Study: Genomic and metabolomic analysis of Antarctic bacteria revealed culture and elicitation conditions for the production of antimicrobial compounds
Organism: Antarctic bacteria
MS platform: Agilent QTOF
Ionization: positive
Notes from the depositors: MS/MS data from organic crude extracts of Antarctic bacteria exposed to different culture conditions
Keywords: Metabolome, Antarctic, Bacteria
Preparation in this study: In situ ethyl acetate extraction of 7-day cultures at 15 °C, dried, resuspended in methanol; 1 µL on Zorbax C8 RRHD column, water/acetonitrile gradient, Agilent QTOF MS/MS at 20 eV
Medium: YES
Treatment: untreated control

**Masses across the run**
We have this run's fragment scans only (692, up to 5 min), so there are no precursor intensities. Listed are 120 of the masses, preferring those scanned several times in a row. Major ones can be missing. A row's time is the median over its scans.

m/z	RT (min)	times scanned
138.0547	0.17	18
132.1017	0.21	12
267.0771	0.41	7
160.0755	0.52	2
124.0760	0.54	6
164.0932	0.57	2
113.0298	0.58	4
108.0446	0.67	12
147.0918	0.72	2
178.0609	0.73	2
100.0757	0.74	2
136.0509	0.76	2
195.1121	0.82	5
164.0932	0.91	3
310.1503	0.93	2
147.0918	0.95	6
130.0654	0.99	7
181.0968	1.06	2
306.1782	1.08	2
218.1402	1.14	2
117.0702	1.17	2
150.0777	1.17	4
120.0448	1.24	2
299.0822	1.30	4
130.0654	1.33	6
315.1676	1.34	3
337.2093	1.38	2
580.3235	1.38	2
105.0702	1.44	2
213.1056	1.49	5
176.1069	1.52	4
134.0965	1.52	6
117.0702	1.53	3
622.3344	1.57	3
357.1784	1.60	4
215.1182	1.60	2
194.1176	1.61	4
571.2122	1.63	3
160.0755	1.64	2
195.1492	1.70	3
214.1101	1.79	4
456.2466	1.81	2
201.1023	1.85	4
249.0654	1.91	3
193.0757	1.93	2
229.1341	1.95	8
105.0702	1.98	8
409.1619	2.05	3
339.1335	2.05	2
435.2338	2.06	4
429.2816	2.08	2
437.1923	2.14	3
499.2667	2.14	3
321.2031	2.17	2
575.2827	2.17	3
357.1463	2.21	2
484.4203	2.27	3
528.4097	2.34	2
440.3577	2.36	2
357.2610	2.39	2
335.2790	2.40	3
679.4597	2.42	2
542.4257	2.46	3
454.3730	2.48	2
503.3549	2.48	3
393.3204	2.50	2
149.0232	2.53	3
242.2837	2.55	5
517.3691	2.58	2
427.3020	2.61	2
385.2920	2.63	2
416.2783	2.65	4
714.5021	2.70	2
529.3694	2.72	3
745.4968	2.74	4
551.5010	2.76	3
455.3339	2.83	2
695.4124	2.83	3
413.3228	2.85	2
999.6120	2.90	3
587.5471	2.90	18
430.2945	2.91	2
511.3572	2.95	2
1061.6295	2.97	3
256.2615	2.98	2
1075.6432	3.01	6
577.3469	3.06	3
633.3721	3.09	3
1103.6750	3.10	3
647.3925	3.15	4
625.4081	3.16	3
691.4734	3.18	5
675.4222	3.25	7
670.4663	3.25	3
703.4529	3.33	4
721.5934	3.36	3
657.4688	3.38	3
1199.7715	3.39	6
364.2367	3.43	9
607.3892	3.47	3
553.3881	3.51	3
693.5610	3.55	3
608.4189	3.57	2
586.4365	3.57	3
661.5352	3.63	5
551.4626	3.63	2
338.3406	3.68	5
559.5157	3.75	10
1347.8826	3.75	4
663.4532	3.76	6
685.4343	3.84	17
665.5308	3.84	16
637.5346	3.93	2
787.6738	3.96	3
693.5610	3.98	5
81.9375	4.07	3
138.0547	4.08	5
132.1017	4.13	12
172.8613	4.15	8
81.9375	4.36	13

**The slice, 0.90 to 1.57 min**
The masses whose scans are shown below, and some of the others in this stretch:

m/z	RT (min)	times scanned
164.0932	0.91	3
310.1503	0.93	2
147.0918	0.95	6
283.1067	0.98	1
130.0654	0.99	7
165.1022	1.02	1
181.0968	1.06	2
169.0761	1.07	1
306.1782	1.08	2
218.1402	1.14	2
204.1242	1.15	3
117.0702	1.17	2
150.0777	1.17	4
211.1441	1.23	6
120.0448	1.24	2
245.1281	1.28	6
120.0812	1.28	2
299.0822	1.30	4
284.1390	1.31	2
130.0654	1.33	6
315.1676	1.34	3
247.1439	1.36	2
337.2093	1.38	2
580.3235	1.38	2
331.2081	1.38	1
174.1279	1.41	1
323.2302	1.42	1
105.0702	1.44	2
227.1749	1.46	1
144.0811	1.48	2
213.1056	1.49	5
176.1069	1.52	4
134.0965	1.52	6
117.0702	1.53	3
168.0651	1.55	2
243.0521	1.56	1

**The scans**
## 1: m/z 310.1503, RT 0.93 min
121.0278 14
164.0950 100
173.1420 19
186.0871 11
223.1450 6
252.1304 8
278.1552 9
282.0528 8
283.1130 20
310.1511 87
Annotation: Best ion formula, uncertain: C13H20N5O4+. A better scan would help confirm this.
Peak formulas, by exact mass:
121.0278 C7H5O2+ (C6H15N5O2 lost)
186.0871 C7H12N3O3+ (C6H8N2O lost)
223.1450 C12H19N2O2+ (CHN3O2 lost)
310.1511 precursor

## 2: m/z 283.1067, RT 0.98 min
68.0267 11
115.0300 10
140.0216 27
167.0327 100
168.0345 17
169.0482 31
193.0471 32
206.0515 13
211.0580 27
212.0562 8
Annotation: Ion formula C16H15N2O3+; adduct and structure open. A better scan would help confirm this. Some main peaks are unassigned, so the spectrum may be mixed.

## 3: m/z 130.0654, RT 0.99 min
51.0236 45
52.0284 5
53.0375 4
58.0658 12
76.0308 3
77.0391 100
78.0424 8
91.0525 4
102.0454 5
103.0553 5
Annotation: Ion formula C9H8N+; adduct and structure open.
Peak formulas, by exact mass:
51.0236 C4H3+ (C5H5N lost)
53.0375 C4H5+ (C5H3N lost)
77.0391 C6H5+ (C3H3N lost)
103.0553 C8H7+ (HCN lost)

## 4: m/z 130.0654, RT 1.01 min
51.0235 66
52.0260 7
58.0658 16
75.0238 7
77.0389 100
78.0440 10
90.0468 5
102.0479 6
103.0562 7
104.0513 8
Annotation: Ion formula C9H8N+; adduct and structure open.
Peak formulas, by exact mass:
51.0235 C4H3+ (C5H5N lost)
77.0389 C6H5+ (C3H3N lost)

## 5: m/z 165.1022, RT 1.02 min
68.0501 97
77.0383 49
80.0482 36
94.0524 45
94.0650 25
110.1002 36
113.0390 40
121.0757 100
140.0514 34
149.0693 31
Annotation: Best ion formula, uncertain: C9H13N2O+.
Peak formulas, by exact mass:
68.0501 C4H6N+ (C5H7NO lost)
77.0383 C6H5+ (C3H8N2O lost)
80.0482 C5H6N+ (C4H7NO lost)
94.0650 C6H8N+ (C3H5NO lost)
121.0757 C7H9N2+ (C2H4O lost)
149.0693 C8H9N2O+ (CH4 lost)

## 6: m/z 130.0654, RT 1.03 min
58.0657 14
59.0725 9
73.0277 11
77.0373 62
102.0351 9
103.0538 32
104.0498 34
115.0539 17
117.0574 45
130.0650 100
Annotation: Likely formula C9H7N ([M+H]+, ion C9H8N+).
Peak formulas, by exact mass:
77.0373 C6H5+ (C3H3N lost)
102.0351 C7H4N+ (C2H4 lost)
103.0538 C8H7+ (HCN lost)
104.0498 C7H6N+ (C2H2 lost)
130.0650 precursor

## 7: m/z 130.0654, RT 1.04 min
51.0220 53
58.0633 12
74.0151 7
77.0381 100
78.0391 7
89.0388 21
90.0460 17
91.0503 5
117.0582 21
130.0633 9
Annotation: Likely formula C9H7N ([M+H]+, ion C9H8N+).
Candidates for C9H7N [M+H]+, with the chance of each:
Isoquinoline, c1ccc2cnccc2c1 0.47
Quinoline, c1ccc2ncccc2c1 0.07
3-Methyleneindolenine, C=C1C=Nc2ccccc21 0.05
not listed 0.41
Peak formulas, by exact mass:
51.0220 C4H3+ (C5H5N lost)
77.0381 C6H5+ (C3H3N lost)
89.0388 C7H5+ (C2H3N lost)
130.0633 precursor

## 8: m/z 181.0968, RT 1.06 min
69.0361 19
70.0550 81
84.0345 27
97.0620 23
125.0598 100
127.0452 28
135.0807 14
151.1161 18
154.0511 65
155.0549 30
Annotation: Ion formula C9H13N2O2+; adduct and structure open. A better scan would help confirm this. Some main peaks are unassigned, so the spectrum may be mixed.

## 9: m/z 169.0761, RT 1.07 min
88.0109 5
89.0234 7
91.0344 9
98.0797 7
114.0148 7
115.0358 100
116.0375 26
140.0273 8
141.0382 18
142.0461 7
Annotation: Ion formula C11H9N2+; adduct and structure open. A better scan would help confirm this. Some main peaks are unassigned, so the spectrum may be mixed.

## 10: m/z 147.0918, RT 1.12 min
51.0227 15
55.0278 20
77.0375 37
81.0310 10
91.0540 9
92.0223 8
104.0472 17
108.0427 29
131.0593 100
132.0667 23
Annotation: Tentatively Dimethylbenzimidazole, Cc1cc2nc[nH]c2cc1C (C9H10N2, [M+H]+). Class: Benzimidazoles.
Candidates for C9H10N2 [M+H]+, with the chance of each:
Dimethylbenzimidazole, Cc1cc2nc[nH]c2cc1C 0.67
4,7-dimethyl-3H-cyclopenta[d]pyrimidine, Cc1ccc2c(C)[nH]cnc1-2 0.14
4,5-dimethyl-1H-benzimidazole, Cc1ccc2[nH]cnc2c1C 0.04
not listed 0.15
Peak formulas, by exact mass:
51.0227 C4H3+ (C5H8N2 lost)
55.0278 C2H3N2+ (C7H8 lost)
77.0375 C6H5+ (C3H6N2 lost)
91.0540 C7H7+ (C2H4N2 lost)
131.0593 C8H7N2+ (CH4 lost)

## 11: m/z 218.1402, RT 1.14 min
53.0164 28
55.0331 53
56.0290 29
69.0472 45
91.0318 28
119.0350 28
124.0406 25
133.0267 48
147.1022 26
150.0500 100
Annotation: Best ion formula, uncertain: C11H16N5+. A better scan would help confirm this. Some main peaks are unassigned, so the spectrum may be mixed.

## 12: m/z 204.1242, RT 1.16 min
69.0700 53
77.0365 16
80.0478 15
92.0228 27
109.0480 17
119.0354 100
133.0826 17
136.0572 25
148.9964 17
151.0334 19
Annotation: Likely formula C10H13N5 ([M+H]+, ion C10H14N5+). Class: Imidazopyrimidines.
Candidates for C10H13N5 [M+H]+, with the chance of each:
CC(C)=CCn1cnc2ncnc-2c1N 0.16
N-[(Z)-2-methylbut-2-enyl]-7H-purin-6-amine, CC=C(C)CNc1ncnc2nc[nH]c12 0.04
not listed 0.80
Peak formulas, by exact mass:
69.0700 C5H9+ (C5H5N5 lost)
80.0478 C5H6N+ (C5H8N4 lost)
92.0228 C4H2N3+ (C6H12N2 lost)
119.0354 C5H3N4+ (C5H11N lost)

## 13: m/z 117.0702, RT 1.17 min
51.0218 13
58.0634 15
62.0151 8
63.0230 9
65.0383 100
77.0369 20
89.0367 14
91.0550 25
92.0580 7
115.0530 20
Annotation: Ion formula C9H9+; adduct and structure open.
Peak formulas, by exact mass:
51.0218 C4H3+ (C5H6 lost)
63.0230 C5H3+ (C4H6 lost)
65.0383 C5H5+ (C4H4 lost)
77.0369 C6H5+ (C3H4 lost)
89.0367 C7H5+ (C2H4 lost)
91.0550 C7H7+ (C2H2 lost)

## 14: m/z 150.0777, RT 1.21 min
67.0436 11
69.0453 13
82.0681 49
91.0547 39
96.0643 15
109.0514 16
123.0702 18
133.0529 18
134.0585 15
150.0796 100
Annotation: Low-mass fragments fit 91.0547 C7H7+, 69.0453 C3H5N2+. Often a marker: 91.0547 (benzyl or tropylium); isomers are possible.

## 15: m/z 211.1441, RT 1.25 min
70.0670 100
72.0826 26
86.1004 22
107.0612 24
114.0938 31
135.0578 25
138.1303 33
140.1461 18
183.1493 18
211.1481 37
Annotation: Ion formula C11H19N2O2+; adduct and structure open. Some main peaks are unassigned, so the spectrum may be mixed.

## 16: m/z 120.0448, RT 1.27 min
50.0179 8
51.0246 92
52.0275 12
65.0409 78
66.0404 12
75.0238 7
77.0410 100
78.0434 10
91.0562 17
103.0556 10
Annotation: Ion formula C7H6NO+; adduct and structure open. A better scan would help confirm this. Some main peaks are unassigned, so the spectrum may be mixed.

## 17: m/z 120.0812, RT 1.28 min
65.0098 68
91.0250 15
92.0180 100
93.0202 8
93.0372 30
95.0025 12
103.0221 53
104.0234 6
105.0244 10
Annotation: Best ion formula, uncertain: C8H10N+. A better scan would help confirm this.

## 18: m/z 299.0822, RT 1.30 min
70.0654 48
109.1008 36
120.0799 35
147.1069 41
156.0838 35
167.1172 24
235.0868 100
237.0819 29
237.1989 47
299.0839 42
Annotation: Low-mass fragments fit 70.0654 C4H8N+. Often a marker: 70.0654 (proline immonium); isomers are possible.

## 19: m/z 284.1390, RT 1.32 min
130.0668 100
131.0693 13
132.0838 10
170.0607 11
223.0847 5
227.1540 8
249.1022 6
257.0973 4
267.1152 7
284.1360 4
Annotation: Ion formula C16H18N3O2+; adduct and structure open. A better scan would help confirm this. Some main peaks are unassigned, so the spectrum may be mixed.

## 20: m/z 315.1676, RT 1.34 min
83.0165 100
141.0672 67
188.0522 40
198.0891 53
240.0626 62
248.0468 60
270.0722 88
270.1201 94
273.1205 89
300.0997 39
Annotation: Precursor loses C3H6 to 273.1205.

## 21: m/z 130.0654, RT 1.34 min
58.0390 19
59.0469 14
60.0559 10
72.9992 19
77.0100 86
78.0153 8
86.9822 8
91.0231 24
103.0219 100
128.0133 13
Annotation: Best ion formula, uncertain: C9H8N+. A better scan would help confirm this.

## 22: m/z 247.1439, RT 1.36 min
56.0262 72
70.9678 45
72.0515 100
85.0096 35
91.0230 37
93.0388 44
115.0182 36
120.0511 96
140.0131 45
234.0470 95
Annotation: Best ion formula, uncertain: C14H19N2O2+. A better scan would help confirm this. Some main peaks are unassigned, so the spectrum may be mixed.

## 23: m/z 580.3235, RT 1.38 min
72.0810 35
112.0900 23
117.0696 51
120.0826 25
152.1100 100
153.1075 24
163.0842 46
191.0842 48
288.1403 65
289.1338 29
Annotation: Low-mass fragments fit 117.0696 C9H9+, 72.0810 C4H10N+.

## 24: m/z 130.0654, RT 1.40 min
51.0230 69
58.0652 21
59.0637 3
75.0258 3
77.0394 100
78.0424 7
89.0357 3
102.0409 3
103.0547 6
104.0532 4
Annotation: Ion formula C9H8N+; adduct and structure open.
Peak formulas, by exact mass:
51.0230 C4H3+ (C5H5N lost)
77.0394 C6H5+ (C3H3N lost)
103.0547 C8H7+ (HCN lost)

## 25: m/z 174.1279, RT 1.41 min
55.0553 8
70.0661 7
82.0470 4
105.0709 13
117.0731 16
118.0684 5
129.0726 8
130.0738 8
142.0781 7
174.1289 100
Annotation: Likely formula C12H15N ([M+H]+, ion C12H16N+).

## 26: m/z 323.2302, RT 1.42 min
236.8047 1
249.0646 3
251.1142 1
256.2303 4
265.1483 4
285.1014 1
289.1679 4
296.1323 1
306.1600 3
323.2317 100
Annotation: Best ion formula, uncertain: C16H32N2NaO3+. Another ion of the same compound would help confirm this.

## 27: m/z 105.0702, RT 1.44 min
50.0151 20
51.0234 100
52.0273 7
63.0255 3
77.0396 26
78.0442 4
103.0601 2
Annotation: Ion formula C8H9+; adduct and structure open.
Peak formulas, by exact mass:
51.0234 C4H3+ (C4H6 lost)
77.0396 C6H5+ (C2H4 lost)

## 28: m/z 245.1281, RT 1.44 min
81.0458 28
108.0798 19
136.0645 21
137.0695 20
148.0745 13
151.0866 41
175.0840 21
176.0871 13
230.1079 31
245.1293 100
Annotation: Likely formula C14H16N2O2 ([M+H]+, ion C14H17N2O2+).
Candidates for C14H16N2O2 [M+H]+, with the chance of each:
Aureusimine A, CC(C)c1ncc(Cc2ccc(O)cc2)[nH]c1=O 0.15
CC(C)c1ncc(Cc2cccc(O)c2)[nH]c1=O (in silico) 0.03
not listed 0.82
Peak formulas, by exact mass:
81.0458 C4H5N2+ (C10H12O2 lost)
108.0798 C7H10N+ (C7H7NO2 lost)
137.0695 C7H9N2O+ (C7H8O lost)
148.0745 C9H10NO+ (C5H7NO lost)
151.0866 C8H11N2O+ (C6H6O lost)
245.1293 precursor

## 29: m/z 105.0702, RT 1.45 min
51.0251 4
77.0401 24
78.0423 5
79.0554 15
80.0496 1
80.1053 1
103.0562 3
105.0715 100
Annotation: Precursor loses C2H4 to 77.0401. Low-mass fragments fit 79.0554 C6H7+.

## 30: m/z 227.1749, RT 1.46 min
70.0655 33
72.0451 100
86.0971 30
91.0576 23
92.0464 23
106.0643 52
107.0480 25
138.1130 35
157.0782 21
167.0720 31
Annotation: Best ion formula, uncertain: C12H23N2O2+.
Peak formulas, by exact mass:
70.0655 C4H8N+ (C8H15NO2 lost)
72.0451 C3H6NO+ (C9H17NO lost)
86.0971 C5H12N+ (C7H11NO2 lost)
106.0643 C7H8N+
107.0480 C7H7O+

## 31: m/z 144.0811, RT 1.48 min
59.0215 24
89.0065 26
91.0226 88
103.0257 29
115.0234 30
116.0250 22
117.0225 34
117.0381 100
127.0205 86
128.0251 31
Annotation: Best ion formula, uncertain: C10H10N+. A better scan would help confirm this. Some main peaks are unassigned, so the spectrum may be mixed.

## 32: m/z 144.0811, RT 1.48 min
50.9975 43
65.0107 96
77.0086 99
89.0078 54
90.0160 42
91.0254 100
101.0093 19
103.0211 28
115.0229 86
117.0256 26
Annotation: Best ion formula, uncertain: C10H10N+. A better scan would help confirm this. Some main peaks are unassigned, so the spectrum may be mixed.

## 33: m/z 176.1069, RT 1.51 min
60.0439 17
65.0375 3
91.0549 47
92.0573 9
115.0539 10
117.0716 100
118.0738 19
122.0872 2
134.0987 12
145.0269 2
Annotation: Best ion formula, uncertain: C11H14NO+. A better scan would help confirm this. Some main peaks are unassigned, so the spectrum may be mixed.

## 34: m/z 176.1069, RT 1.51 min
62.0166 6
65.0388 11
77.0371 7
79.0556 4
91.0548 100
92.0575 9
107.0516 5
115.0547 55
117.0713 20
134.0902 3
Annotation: Best ion formula, uncertain: C11H14NO+.
Peak formulas, by exact mass:
65.0388 C5H5+ (C6H9NO lost)
77.0371 C6H5+ (C5H9NO lost)
91.0548 C7H7+ (C4H7NO lost)
115.0547 C9H7+ (C2H7NO lost)

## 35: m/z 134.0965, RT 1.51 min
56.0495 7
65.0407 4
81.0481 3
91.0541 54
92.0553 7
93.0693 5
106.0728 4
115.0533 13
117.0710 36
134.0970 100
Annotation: Ion formula C9H12N+; adduct and structure open. A better scan would help confirm this.
Peak formulas, by exact mass:
56.0495 C3H6N+ (C6H6 lost)
91.0541 C7H7+ (C2H5N lost)
93.0693 C7H9+ (C2H3N lost)
117.0710 C9H9+ (NH3 lost)
134.0970 precursor

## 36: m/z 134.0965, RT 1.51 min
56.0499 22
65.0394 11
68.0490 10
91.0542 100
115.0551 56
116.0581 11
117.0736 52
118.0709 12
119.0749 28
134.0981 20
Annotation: Ion formula C9H12N+; adduct and structure open.

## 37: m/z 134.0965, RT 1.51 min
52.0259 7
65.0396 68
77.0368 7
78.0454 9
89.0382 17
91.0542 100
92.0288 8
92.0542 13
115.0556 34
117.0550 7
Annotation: Ion formula C9H12N+; adduct and structure open. A better scan would help confirm this.
Peak formulas, by exact mass:
65.0396 C5H5+ (C4H7N lost)
77.0368 C6H5+ (C3H7N lost)
89.0382 C7H5+ (C2H7N lost)
91.0542 C7H7+ (C2H5N lost)

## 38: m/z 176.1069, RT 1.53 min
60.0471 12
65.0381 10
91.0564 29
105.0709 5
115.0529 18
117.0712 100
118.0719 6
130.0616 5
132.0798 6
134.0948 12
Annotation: Best ion formula, uncertain: C11H14NO+. A better scan would help confirm this.

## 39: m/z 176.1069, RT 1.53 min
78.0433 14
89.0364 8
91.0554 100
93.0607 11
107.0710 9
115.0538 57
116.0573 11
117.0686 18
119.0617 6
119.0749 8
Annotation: Ion formula C11H14NO+; adduct and structure open. A better scan would help confirm this.
Peak formulas, by exact mass:
91.0554 C7H7+ (C4H7NO lost)
115.0538 C9H7+ (C2H7NO lost)
117.0686 C9H9+ (C2H5NO lost)

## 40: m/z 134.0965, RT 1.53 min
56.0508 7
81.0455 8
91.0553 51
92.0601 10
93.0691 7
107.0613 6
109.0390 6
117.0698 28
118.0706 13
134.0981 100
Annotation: Precursor loses NH3 to 117.0698, C6H6 to 56.0508. Candidate ion formulas, none certain: C9H12N+, score 0.89. Assuming C9H12N+: assigned ions: 117.0698 C9H9+, 93.0691 C7H9+, 91.0553 C7H7+, 56.0508 C3H6N+.

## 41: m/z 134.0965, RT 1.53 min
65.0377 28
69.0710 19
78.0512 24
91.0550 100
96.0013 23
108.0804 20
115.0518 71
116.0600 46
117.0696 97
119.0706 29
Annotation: Likely formula C9H11N ([M+H]+, ion C9H12N+).
Candidates for C9H11N [M+H]+, with the chance of each:
tranylcypromine, NC1CC1c1ccccc1 0.18
Tetrahydroisoquinoline, c1ccc2c(c1)CCNC2 0.09
2-Aminoindane, NC1Cc2ccccc2C1 0.06
1-Aminoindane, NC1CCc2ccccc21 0.04
not listed 0.63
Peak formulas, by exact mass:
65.0377 C5H5+ (C4H7N lost)
69.0710 C5H9+ (C4H3N lost)
91.0550 C7H7+ (C2H5N lost)
108.0804 C7H10N+ (C2H2 lost)
117.0696 C9H9+ (NH3 lost)

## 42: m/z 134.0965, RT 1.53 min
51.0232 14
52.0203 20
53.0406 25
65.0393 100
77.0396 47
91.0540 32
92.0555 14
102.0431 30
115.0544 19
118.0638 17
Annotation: Likely formula C9H11N ([M+H]+, ion C9H12N+).
Peak formulas, by exact mass:
51.0232 C4H3+ (C5H9N lost)
65.0393 C5H5+ (C4H7N lost)
77.0396 C6H5+ (C3H7N lost)
91.0540 C7H7+ (C2H5N lost)
118.0638 C8H8N+ (CH4 lost)

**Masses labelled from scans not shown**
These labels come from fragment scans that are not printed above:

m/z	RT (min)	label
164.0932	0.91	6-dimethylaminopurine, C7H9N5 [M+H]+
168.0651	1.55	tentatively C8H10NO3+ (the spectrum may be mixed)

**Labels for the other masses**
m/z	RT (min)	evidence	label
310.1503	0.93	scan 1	tentatively C13H20N5O4+
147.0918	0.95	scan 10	tentatively Dimethylbenzimidazole, C9H10N2 [M+H]+
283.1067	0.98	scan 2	probably C16H15N2O3+ (the spectrum may be mixed)
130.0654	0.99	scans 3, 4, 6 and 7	probably C9H7N [M+H]+
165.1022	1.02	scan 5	tentatively C9H13N2O+
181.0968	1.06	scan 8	probably C9H13N2O2+ (the spectrum may be mixed)
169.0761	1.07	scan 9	probably C11H9N2+ (the spectrum may be mixed)
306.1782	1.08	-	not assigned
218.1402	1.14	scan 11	tentatively C11H16N5+ (the spectrum may be mixed)
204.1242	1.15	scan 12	probably C10H13N5 [M+H]+
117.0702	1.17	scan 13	C9H9+
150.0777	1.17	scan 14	not assigned
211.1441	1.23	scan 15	probably C11H19N2O2+ (the spectrum may be mixed)
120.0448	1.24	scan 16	probably C7H6NO+ (the spectrum may be mixed)
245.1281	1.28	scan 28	probably C14H16N2O2 [M+H]+
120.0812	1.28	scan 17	tentatively C8H10N+
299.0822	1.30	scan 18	not assigned
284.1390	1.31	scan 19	probably C16H18N3O2+ (the spectrum may be mixed)
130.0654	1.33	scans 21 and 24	tentatively C9H8N+
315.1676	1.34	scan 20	not assigned
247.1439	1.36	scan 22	tentatively C14H19N2O2+ (the spectrum may be mixed)
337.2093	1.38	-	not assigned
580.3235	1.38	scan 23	not assigned
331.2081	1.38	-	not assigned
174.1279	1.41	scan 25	probably C12H15N [M+H]+
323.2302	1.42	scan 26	tentatively C16H32N2NaO3+
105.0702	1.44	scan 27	C8H9+
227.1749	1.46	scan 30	tentatively C12H23N2O2+
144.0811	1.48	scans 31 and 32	tentatively C10H10N+ (the spectrum may be mixed)
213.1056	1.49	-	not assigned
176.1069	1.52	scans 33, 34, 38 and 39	tentatively C11H14NO+ (the spectrum may be mixed)
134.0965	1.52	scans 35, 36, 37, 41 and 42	probably C9H11N [M+H]+
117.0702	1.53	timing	probably [M+H-NH3]+ of the molecule that gives 134.0965 (C9H11N)
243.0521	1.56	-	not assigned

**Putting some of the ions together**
- At 1.52 min, 2 masses probably come from one molecule, C9H11N: 134.0965 [M+H]+ and 117.0702 [M+H-NH3]+.